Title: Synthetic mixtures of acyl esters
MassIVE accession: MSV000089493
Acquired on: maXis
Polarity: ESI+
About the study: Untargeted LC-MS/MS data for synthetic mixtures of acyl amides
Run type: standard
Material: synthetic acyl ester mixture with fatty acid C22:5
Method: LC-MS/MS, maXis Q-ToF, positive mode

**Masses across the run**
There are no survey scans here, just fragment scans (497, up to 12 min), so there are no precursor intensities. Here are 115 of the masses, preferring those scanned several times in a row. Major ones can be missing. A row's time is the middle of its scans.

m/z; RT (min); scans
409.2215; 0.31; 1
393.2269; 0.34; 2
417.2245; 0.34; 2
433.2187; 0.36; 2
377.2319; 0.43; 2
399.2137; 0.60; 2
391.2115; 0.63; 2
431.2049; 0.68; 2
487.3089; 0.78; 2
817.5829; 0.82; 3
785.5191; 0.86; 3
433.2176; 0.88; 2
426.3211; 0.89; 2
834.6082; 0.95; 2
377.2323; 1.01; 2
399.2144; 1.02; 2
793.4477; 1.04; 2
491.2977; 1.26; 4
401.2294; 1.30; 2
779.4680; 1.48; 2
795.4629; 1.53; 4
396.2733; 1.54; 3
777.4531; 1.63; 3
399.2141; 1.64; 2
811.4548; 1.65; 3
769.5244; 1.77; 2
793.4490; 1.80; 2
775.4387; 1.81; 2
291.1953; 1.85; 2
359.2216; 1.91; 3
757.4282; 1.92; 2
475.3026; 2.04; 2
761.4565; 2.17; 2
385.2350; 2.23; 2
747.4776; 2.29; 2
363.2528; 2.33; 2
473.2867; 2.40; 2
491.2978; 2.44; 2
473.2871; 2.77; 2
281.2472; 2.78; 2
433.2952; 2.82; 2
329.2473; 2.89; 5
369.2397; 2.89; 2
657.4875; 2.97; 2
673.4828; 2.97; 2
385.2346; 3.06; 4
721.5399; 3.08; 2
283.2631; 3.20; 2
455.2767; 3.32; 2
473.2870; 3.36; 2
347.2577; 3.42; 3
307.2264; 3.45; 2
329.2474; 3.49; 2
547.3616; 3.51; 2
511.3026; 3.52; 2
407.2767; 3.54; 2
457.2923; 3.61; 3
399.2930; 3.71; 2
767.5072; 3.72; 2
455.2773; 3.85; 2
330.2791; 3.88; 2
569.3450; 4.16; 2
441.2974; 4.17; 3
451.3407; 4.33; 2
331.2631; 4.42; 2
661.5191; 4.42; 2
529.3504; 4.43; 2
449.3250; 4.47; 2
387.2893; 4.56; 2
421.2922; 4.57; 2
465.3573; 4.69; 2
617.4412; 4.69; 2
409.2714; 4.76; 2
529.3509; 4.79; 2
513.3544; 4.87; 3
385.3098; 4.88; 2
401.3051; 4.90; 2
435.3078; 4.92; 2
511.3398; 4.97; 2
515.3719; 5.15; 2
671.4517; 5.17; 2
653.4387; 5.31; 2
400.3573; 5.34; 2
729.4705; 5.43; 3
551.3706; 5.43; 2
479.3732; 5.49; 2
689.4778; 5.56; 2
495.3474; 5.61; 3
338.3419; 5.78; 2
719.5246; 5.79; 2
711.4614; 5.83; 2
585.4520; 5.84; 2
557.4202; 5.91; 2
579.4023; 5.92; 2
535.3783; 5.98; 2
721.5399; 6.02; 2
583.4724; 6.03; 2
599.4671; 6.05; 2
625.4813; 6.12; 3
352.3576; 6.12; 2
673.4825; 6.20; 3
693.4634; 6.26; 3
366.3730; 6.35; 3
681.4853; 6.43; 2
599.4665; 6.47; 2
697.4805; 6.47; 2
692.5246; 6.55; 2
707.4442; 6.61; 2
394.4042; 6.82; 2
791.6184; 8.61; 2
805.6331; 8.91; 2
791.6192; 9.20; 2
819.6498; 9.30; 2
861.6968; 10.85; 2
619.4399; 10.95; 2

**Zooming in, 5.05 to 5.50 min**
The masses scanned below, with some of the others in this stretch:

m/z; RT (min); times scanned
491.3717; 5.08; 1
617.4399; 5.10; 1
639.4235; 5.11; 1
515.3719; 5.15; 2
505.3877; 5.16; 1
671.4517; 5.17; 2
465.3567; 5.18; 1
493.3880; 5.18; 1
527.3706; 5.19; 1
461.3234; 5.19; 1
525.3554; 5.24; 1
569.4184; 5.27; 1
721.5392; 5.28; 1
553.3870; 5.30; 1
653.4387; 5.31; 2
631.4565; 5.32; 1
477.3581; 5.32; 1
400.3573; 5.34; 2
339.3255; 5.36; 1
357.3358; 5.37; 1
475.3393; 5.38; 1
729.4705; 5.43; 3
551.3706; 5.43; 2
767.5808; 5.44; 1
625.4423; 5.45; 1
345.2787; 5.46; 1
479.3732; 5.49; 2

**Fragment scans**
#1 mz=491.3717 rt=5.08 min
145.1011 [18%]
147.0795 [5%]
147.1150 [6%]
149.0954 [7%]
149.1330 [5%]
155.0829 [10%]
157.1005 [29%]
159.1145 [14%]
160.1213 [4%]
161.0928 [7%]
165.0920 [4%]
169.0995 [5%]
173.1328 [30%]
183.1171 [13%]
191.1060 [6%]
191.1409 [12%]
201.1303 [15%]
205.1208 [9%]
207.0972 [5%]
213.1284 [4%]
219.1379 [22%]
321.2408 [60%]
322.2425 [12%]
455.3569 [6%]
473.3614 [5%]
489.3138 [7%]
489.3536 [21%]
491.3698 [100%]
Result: Best ion formula, uncertain: C30H51O5+. This scan alone may not settle the call. Estimated probability 0.74.
Assigned peaks: 147.0795 C10H11O+ | 149.0954 C10H13O+ | 183.1171 C14H15+ | 191.1060 C12H15O2+ | 205.1208 C13H17O2+ | 219.1379 C14H19O2+ | 321.2408 C20H33O3+ | 473.3614 C30H49O4+ | 491.3698 precursor

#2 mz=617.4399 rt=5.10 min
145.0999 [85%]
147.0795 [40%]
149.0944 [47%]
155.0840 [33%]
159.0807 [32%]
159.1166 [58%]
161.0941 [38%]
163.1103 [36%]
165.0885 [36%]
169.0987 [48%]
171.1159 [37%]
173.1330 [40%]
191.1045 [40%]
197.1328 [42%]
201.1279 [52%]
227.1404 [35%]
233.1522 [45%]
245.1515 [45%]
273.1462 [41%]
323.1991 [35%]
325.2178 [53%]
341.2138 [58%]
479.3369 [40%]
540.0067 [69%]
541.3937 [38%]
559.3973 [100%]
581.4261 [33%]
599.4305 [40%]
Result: Best ion formula, uncertain: C37H61O7+. Estimated probability 0.68.
Assigned peaks: 147.0795 C10H11O+ | 155.0840 C12H11+ | 159.0807 C11H11O+ | 163.1103 C11H15O+ | 233.1522 C15H21O2+ | 245.1515 C16H21O2+ | 273.1462 C17H21O3+ | 323.1991 C22H27O2+ | 479.3369 C28H47O6+ | 559.3973 C34H55O6+ | 599.4305 C37H59O6+

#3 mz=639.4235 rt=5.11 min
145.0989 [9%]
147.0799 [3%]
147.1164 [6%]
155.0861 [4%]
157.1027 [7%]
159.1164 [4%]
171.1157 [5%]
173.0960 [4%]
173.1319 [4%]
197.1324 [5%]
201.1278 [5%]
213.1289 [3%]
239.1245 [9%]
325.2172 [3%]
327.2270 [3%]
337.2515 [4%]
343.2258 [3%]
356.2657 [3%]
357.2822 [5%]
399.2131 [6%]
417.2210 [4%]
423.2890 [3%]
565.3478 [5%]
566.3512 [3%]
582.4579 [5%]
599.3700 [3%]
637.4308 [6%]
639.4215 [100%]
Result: Best ion formula, uncertain: C37H60NaO7+. Estimated probability 0.58.
Ranked candidates for C37H60O7 [M+Na]+: 0.21 CC(=O)OC1CCC2(C)C3=C(CCC2C1(C)C)C1(C)CCC(C(CCC=C(C)C)COC2OCC(O)C(O)C2O)C1(C)CC3 | 0.79 other
Assigned peaks: 147.0799 C10H11O+ | 173.0960 C12H13O+ | 197.1324 C15H17+ | 239.1245 C11H20NaO4+ | 327.2270 C20H32NaO2+ | 337.2515 C24H33O+ | 343.2258 C22H31O3+ | 356.2657 C22H37NaO2+• | 423.2890 C28H39O3+ | 565.3478 C33H50NaO6+ | 639.4215 precursor

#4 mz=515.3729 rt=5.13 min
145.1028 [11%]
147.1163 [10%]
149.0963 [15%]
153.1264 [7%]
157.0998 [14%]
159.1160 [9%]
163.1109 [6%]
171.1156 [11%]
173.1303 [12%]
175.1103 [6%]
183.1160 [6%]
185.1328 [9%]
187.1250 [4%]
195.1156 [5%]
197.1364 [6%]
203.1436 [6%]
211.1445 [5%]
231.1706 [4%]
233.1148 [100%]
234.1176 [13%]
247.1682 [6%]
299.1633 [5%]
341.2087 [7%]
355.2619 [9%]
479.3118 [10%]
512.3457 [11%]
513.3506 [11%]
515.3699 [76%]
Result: Best ion formula, uncertain: C32H51O5+. Much of the strong signal is not assigned to this ion.

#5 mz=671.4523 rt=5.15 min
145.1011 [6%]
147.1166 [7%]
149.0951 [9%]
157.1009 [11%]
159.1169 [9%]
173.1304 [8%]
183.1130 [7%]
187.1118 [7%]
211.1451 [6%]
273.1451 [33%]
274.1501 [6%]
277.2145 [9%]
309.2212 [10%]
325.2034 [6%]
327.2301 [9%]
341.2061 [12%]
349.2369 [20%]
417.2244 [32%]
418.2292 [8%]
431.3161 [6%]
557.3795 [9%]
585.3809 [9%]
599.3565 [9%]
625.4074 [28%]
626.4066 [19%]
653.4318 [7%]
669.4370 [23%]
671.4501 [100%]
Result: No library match. Tentative formulas, best first: C32H69N2O8P2+, score 0.26. Neutral losses: C2H6O to 625.4074.

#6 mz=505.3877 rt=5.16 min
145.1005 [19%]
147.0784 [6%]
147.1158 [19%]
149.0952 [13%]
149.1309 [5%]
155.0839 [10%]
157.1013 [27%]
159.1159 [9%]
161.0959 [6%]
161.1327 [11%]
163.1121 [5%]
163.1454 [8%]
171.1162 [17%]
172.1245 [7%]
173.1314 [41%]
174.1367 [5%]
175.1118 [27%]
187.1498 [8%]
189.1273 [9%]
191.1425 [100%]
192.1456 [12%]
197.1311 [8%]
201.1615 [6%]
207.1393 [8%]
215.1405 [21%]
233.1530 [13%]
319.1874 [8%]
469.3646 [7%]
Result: Best ion formula, uncertain: C31H53O5+. Estimated probability 0.84.
Assigned peaks: 149.0952 C10H13O+ | 161.0959 C11H13O+ | 175.1118 C12H15O+ | 189.1273 C13H17O+ | 191.1425 C13H19O+ | 197.1311 C15H17+ | 233.1530 C15H21O2+ | 469.3646 C31H49O3+

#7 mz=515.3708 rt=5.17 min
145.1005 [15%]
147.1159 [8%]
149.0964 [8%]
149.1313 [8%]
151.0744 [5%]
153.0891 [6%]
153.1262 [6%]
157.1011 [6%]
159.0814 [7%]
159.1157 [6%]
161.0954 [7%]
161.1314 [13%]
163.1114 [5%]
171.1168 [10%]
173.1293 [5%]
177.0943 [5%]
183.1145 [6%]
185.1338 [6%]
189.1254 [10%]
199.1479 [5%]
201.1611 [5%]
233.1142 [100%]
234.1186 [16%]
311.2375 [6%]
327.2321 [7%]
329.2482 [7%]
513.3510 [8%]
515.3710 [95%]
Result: Best ion formula, uncertain: C30H52NaO5+. This ion alone may not settle the call. Estimated probability 0.75.
Assigned peaks: 149.0964 C10H13O+ | 149.1313 C11H17+ | 151.0744 C9H11O2+ | 153.1262 C10H17O+ | 161.0954 C11H13O+ | 163.1114 C11H15O+ | 199.1479 C15H19+ | 233.1142 C12H18NaO3+ | 515.3710 precursor

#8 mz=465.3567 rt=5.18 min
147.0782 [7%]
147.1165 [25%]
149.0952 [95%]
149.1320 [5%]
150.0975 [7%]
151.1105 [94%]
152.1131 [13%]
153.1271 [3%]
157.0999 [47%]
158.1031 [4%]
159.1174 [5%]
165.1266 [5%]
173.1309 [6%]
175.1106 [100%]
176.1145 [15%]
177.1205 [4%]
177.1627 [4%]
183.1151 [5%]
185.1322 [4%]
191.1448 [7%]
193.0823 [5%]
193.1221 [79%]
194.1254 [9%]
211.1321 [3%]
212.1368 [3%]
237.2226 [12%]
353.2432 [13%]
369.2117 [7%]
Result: Likely formula C28H48O5 ([M+H]+, ion C28H49O5+). Estimated probability 0.80.
Assigned peaks: 149.0952 C10H13O+ | 149.1320 C11H17+ | 151.1105 C10H15O+ | 165.1266 C11H17O+ | 175.1106 C12H15O+ | 193.1221 C12H17O2+

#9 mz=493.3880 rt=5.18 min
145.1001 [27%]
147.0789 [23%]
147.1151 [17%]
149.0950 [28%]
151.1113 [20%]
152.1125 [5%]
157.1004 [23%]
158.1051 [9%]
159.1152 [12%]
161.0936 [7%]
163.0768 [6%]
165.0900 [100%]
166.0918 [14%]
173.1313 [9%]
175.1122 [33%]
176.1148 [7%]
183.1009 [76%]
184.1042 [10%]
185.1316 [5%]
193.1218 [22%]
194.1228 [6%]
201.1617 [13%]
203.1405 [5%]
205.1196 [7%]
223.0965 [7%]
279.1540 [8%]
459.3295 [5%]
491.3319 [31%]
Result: Best ion formula, uncertain: C30H53O5+. Estimated probability 0.76.
Assigned peaks: 147.0789 C10H11O+ | 149.0950 C10H13O+ | 151.1113 C10H15O+ | 165.0900 C10H13O2+ | 183.1009 C10H15O3+ | 193.1218 C12H17O2+ | 223.0965 C12H15O4+

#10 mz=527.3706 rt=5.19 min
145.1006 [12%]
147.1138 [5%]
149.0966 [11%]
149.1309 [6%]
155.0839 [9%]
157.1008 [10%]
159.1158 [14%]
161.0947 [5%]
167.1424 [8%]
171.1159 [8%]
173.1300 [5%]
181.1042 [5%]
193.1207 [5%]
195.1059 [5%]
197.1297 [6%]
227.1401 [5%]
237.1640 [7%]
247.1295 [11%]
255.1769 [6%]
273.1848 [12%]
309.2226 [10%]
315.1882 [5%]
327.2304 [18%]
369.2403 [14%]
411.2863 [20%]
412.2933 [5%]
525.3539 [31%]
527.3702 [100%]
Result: Best ion formula, uncertain: C31H52NaO5+. This ion alone may not settle the call. Estimated probability 0.80.
Assigned peaks: 161.0947 C11H13O+ | 167.1424 C11H19O+ | 193.1207 C12H17O2+ | 227.1401 C14H20NaO+ | 237.1640 C18H21+ | 247.1295 C13H20NaO3+ | 273.1848 C18H25O2+ | 327.2304 C22H31O2+ | 369.2403 C22H34NaO3+ | 411.2863 C25H40NaO3+ | 412.2933 C25H41NaO3+• | 527.3702 precursor

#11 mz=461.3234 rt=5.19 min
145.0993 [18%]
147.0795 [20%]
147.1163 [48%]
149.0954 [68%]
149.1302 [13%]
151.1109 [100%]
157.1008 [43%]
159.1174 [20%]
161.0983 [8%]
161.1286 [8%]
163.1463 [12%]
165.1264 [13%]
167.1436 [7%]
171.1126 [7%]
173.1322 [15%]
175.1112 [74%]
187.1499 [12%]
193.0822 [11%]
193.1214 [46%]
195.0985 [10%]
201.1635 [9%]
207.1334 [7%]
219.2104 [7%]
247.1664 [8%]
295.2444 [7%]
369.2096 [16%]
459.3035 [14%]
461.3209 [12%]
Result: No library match. Tentative formulas, best first: C26H46NaO5+, score 0.10. Fragments with one fitting formula: 149.0954 C10H13O+.

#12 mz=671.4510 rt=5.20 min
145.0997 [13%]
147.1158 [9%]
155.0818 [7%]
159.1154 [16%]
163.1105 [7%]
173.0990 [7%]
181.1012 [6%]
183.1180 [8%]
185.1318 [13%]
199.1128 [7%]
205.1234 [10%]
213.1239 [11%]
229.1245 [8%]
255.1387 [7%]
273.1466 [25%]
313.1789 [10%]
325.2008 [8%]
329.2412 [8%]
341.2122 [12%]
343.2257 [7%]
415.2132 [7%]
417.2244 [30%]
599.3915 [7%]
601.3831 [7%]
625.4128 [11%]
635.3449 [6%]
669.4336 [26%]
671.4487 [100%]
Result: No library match. Formula: undetermined.

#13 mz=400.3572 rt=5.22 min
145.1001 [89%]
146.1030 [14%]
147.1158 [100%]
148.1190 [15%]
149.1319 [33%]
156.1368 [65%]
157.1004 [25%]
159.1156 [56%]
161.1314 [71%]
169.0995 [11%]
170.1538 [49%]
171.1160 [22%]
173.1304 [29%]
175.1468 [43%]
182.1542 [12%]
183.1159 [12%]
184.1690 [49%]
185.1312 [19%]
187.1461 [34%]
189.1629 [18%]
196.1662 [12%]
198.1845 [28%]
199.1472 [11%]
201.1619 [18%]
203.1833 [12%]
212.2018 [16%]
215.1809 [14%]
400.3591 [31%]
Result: [M+H]+ of C27H45NO; probably amylamine-C22:5, CCC=CCC=CCC=CCC=CCC=CCCCCCC(=O)NCCCCC or a near isomer. Estimated probability 0.75.
Ranked candidates for C27H45NO [M+H]+: 0.36 amylamine-C22:5, CCC=CCC=CCC=CCC=CCC=CCCCCCC(=O)NCCCCC | 0.64 other
Assigned peaks: 149.1319 C11H17+ | 156.1368 C9H18NO+ | 170.1538 C10H20NO+ | 175.1468 C13H19+ | 182.1542 C11H20NO+ | 183.1159 C14H15+ | 184.1690 C11H22NO+ | 189.1629 C14H21+ | 198.1845 C12H24NO+ | 199.1472 C15H19+ | 400.3591 precursor

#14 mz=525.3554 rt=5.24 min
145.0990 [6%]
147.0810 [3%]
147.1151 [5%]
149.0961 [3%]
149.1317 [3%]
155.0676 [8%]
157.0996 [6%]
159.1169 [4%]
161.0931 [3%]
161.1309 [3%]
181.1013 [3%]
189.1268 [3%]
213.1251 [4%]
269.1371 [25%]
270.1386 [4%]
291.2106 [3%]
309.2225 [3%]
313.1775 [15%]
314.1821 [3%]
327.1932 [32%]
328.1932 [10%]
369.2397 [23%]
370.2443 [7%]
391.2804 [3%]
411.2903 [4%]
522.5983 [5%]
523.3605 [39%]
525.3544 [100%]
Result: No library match. Formula: undetermined. Fragments with one fitting formula: 149.1317 C11H17+, 149.0961 C10H13O+.

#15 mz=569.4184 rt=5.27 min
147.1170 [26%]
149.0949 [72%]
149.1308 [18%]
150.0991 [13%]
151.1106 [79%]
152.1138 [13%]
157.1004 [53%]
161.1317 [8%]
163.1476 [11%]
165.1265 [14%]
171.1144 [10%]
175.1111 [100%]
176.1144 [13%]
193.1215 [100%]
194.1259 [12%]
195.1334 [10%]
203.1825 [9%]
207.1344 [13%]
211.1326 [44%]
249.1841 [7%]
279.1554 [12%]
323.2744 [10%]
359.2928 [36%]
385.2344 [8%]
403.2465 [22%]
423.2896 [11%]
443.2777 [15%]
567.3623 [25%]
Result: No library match. Formula: undetermined. Fragments with one fitting formula: 163.1476 C12H19+.

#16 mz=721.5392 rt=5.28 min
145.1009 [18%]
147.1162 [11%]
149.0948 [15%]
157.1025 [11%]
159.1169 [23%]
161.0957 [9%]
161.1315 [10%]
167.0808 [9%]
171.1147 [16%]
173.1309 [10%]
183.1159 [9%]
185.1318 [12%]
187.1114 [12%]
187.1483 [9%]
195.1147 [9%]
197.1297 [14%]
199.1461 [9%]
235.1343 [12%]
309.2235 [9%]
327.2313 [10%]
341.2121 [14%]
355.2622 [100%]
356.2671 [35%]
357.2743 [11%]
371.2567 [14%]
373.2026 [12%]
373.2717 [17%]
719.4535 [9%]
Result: [M+H]+ of C46H72O6; probably CCC=CCC=CCC=CCC=CCC=CCCCCCC(=O)OC1CCC2(C)C(C1)CC(O)C1C2CC(O)C2(C)C(C(C)CCC(=O)O)CCC12 or a near isomer. Estimated probability 0.75. Likely class: Steroids and steroid derivatives.
Ranked candidates for C46H72O6 [M+H]+: 0.40 CCC=CCC=CCC=CCC=CCC=CCCCCCC(=O)OC1CCC2(C)C(C1)CC(O)C1C2CC(O)C2(C)C(C(C)CCC(=O)O)CCC12 | 0.60 other
Assigned peaks: 149.0948 C10H13O+ | 161.0957 C11H13O+ | 183.1159 C14H15+ | 187.1114 C13H15O+ | 187.1483 C14H19+ | 327.2313 C22H31O2+ | 355.2622 C24H35O2+ | 371.2567 C24H35O3+ | 373.2717 C24H37O3+

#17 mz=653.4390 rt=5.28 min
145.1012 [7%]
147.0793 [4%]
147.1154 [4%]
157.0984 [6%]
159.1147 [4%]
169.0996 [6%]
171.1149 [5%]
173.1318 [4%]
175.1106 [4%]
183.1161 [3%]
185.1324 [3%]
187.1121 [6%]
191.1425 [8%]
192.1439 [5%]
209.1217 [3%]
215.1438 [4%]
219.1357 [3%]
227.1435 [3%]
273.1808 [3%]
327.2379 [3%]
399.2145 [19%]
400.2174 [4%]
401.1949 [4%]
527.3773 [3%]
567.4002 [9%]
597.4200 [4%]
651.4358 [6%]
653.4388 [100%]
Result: Best ion formula, uncertain: C38H62NaO7+. This ion alone may not settle the call. Estimated probability 0.81.
Assigned peaks: 147.0793 C10H11O+ | 175.1106 C12H15O+ | 183.1161 C14H15+ | 191.1425 C13H19O+ | 219.1357 C12H20NaO2+ | 273.1808 C16H26NaO2+ | 401.1949 C23H29O6+

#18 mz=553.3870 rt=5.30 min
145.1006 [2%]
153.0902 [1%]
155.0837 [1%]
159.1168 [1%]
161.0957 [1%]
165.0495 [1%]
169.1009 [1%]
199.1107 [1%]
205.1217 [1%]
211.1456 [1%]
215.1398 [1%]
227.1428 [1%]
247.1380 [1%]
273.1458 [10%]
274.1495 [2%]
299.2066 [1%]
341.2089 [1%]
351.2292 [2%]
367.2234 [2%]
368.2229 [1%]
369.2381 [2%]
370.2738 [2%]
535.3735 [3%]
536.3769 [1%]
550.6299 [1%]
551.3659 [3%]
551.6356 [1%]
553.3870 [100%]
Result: Best ion formula, uncertain: C33H54NaO5+. Estimated probability 0.57.
Assigned peaks: 153.0902 C9H13O2+ | 161.0957 C11H13O+ | 199.1107 C14H15O+ | 205.1217 C13H17O2+ | 215.1398 C13H20NaO+ | 227.1428 C16H19O+ | 273.1458 C15H22NaO3+ | 351.2292 C22H32NaO2+ | 367.2234 C22H32NaO3+ | 369.2381 C22H34NaO3+ | 535.3735 C33H52NaO4+ | 553.3870 precursor

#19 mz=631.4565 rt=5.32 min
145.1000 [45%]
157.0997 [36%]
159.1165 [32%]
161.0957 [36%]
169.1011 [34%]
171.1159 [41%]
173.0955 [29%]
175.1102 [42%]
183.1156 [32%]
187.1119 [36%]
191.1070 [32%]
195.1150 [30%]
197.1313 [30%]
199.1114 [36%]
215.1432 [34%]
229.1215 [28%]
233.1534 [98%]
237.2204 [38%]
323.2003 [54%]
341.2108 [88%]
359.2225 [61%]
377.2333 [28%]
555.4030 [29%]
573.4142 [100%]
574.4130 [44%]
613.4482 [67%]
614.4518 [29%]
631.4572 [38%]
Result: Best ion formula, uncertain: C38H63O7+. Estimated probability 0.83.
Assigned peaks: 161.0957 C11H13O+ | 173.0955 C12H13O+ | 175.1102 C12H15O+ | 183.1156 C14H15+ | 187.1119 C13H15O+ | 197.1313 C15H17+ | 199.1114 C14H15O+ | 215.1432 C15H19O+ | 229.1215 C15H17O2+ | 233.1534 C15H21O2+ | 237.2204 C16H29O+ | 323.2003 C22H27O2+ | 341.2108 C22H29O3+ | 555.4030 C35H55O5+ | 573.4142 C35H57O6+ | 631.4572 precursor

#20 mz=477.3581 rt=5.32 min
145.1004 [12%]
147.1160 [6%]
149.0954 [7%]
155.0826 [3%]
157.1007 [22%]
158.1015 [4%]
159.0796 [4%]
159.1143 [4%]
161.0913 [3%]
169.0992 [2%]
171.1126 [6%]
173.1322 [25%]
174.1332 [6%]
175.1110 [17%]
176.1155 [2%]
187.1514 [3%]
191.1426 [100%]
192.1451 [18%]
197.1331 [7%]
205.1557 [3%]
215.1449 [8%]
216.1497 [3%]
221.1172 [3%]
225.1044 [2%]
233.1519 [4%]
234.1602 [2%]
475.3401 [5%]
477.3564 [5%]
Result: Best ion formula, uncertain: C29H49O5+. Estimated probability 0.67.
Assigned peaks: 149.0954 C10H13O+ | 175.1110 C12H15O+ | 191.1426 C13H19O+ | 233.1519 C15H21O2+ | 477.3564 precursor

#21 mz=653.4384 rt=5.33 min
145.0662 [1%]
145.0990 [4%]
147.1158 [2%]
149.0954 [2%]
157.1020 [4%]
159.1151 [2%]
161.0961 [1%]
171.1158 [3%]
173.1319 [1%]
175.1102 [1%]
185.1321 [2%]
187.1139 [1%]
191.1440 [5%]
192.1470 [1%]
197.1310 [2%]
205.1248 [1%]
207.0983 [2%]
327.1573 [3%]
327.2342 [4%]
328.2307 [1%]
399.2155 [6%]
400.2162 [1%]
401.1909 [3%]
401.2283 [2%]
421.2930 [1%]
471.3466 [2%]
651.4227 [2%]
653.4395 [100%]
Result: Best ion formula, uncertain: C38H62NaO7+. This ion alone may not settle the call. Estimated probability 0.81.
Assigned peaks: 149.0954 C10H13O+ | 161.0961 C11H13O+ | 175.1102 C12H15O+ | 197.1310 C15H17+ | 207.0983 C10H16NaO3+ | 327.1573 C20H23O4+ | 399.2155 C24H31O5+ | 401.1909 C21H30NaO6+ | 401.2283 C22H34NaO5+ | 421.2930 C25H41O5+ | 471.3466 C30H47O4+ | 653.4395 precursor

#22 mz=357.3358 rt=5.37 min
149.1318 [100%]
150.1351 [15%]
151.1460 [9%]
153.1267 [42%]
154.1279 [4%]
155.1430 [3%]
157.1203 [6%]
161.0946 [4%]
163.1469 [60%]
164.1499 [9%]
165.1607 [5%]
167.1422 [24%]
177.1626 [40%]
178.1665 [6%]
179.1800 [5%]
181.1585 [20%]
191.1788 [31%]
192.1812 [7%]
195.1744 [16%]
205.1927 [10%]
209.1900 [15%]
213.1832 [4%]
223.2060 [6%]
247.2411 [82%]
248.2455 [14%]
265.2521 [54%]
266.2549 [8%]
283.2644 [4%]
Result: Likely formula C22H44O3 ([M+H]+, ion C22H45O3+). Estimated probability 0.99. Likely class: Fatty Acyls.
Assigned peaks: 149.1318 C11H17+ | 153.1267 C10H17O+ | 163.1469 C12H19+ | 167.1422 C11H19O+ | 177.1626 C13H21+ | 181.1585 C12H21O+ | 191.1788 C14H23+ | 195.1744 C13H23O+ | 213.1832 C13H25O2+

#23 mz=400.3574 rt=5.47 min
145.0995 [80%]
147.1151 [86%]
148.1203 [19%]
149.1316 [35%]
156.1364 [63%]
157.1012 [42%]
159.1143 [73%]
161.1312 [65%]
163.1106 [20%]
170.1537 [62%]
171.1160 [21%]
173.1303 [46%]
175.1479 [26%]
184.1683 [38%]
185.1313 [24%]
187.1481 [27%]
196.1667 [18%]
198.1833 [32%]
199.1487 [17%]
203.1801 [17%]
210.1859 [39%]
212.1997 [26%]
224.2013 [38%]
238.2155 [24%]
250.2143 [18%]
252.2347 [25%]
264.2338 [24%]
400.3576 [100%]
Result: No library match. Formula: undetermined. Fragments with one fitting formula: 170.1537 C10H20NO+, 149.1316 C11H17+.

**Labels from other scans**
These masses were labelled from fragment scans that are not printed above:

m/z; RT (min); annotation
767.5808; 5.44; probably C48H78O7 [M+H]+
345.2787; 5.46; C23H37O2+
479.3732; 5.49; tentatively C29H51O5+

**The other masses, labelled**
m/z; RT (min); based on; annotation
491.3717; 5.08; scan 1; tentatively C30H51O5+
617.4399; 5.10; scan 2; tentatively C37H61O7+
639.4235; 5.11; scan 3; tentatively C37H60NaO7+
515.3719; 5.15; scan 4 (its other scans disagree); tentatively C32H51O5+ (the spectrum may be mixed)
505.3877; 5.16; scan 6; tentatively C31H53O5+
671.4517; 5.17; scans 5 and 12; unlabelled
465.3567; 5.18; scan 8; probably C28H48O5 [M+H]+
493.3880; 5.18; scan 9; tentatively C30H53O5+
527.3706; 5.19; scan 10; tentatively C31H52NaO5+
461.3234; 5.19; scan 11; unlabelled
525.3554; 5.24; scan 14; unlabelled
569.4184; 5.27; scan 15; unlabelled
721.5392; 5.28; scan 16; likely CCC=CCC=CCC=CCC=CCC=CCCCCCC(=O)OC1CCC2(C)C(C1)CC(O)C1C2CC(O)C2(C)C(C(C)CCC(=O)O)CCC12 or an isomer, C46H72O6 [M+H]+
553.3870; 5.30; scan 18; tentatively C33H54NaO5+
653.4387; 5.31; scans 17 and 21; tentatively C38H62NaO7+
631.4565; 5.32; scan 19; tentatively C38H63O7+
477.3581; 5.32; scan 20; tentatively C29H49O5+
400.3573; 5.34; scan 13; likely amylamine-C22:5 or an isomer, C27H45NO [M+H]+
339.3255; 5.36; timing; probably [M+H-H2O]+ of the molecule that gives 357.3358 (C22H44O3)
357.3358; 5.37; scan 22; probably C22H44O3 [M+H]+
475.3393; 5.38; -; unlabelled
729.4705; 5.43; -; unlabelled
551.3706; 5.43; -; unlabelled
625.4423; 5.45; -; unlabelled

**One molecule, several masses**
- At 5.37 min, 2 masses probably come from one molecule, C22H44O3: 357.3358 [M+H]+ and 339.3255 [M+H-H2O]+.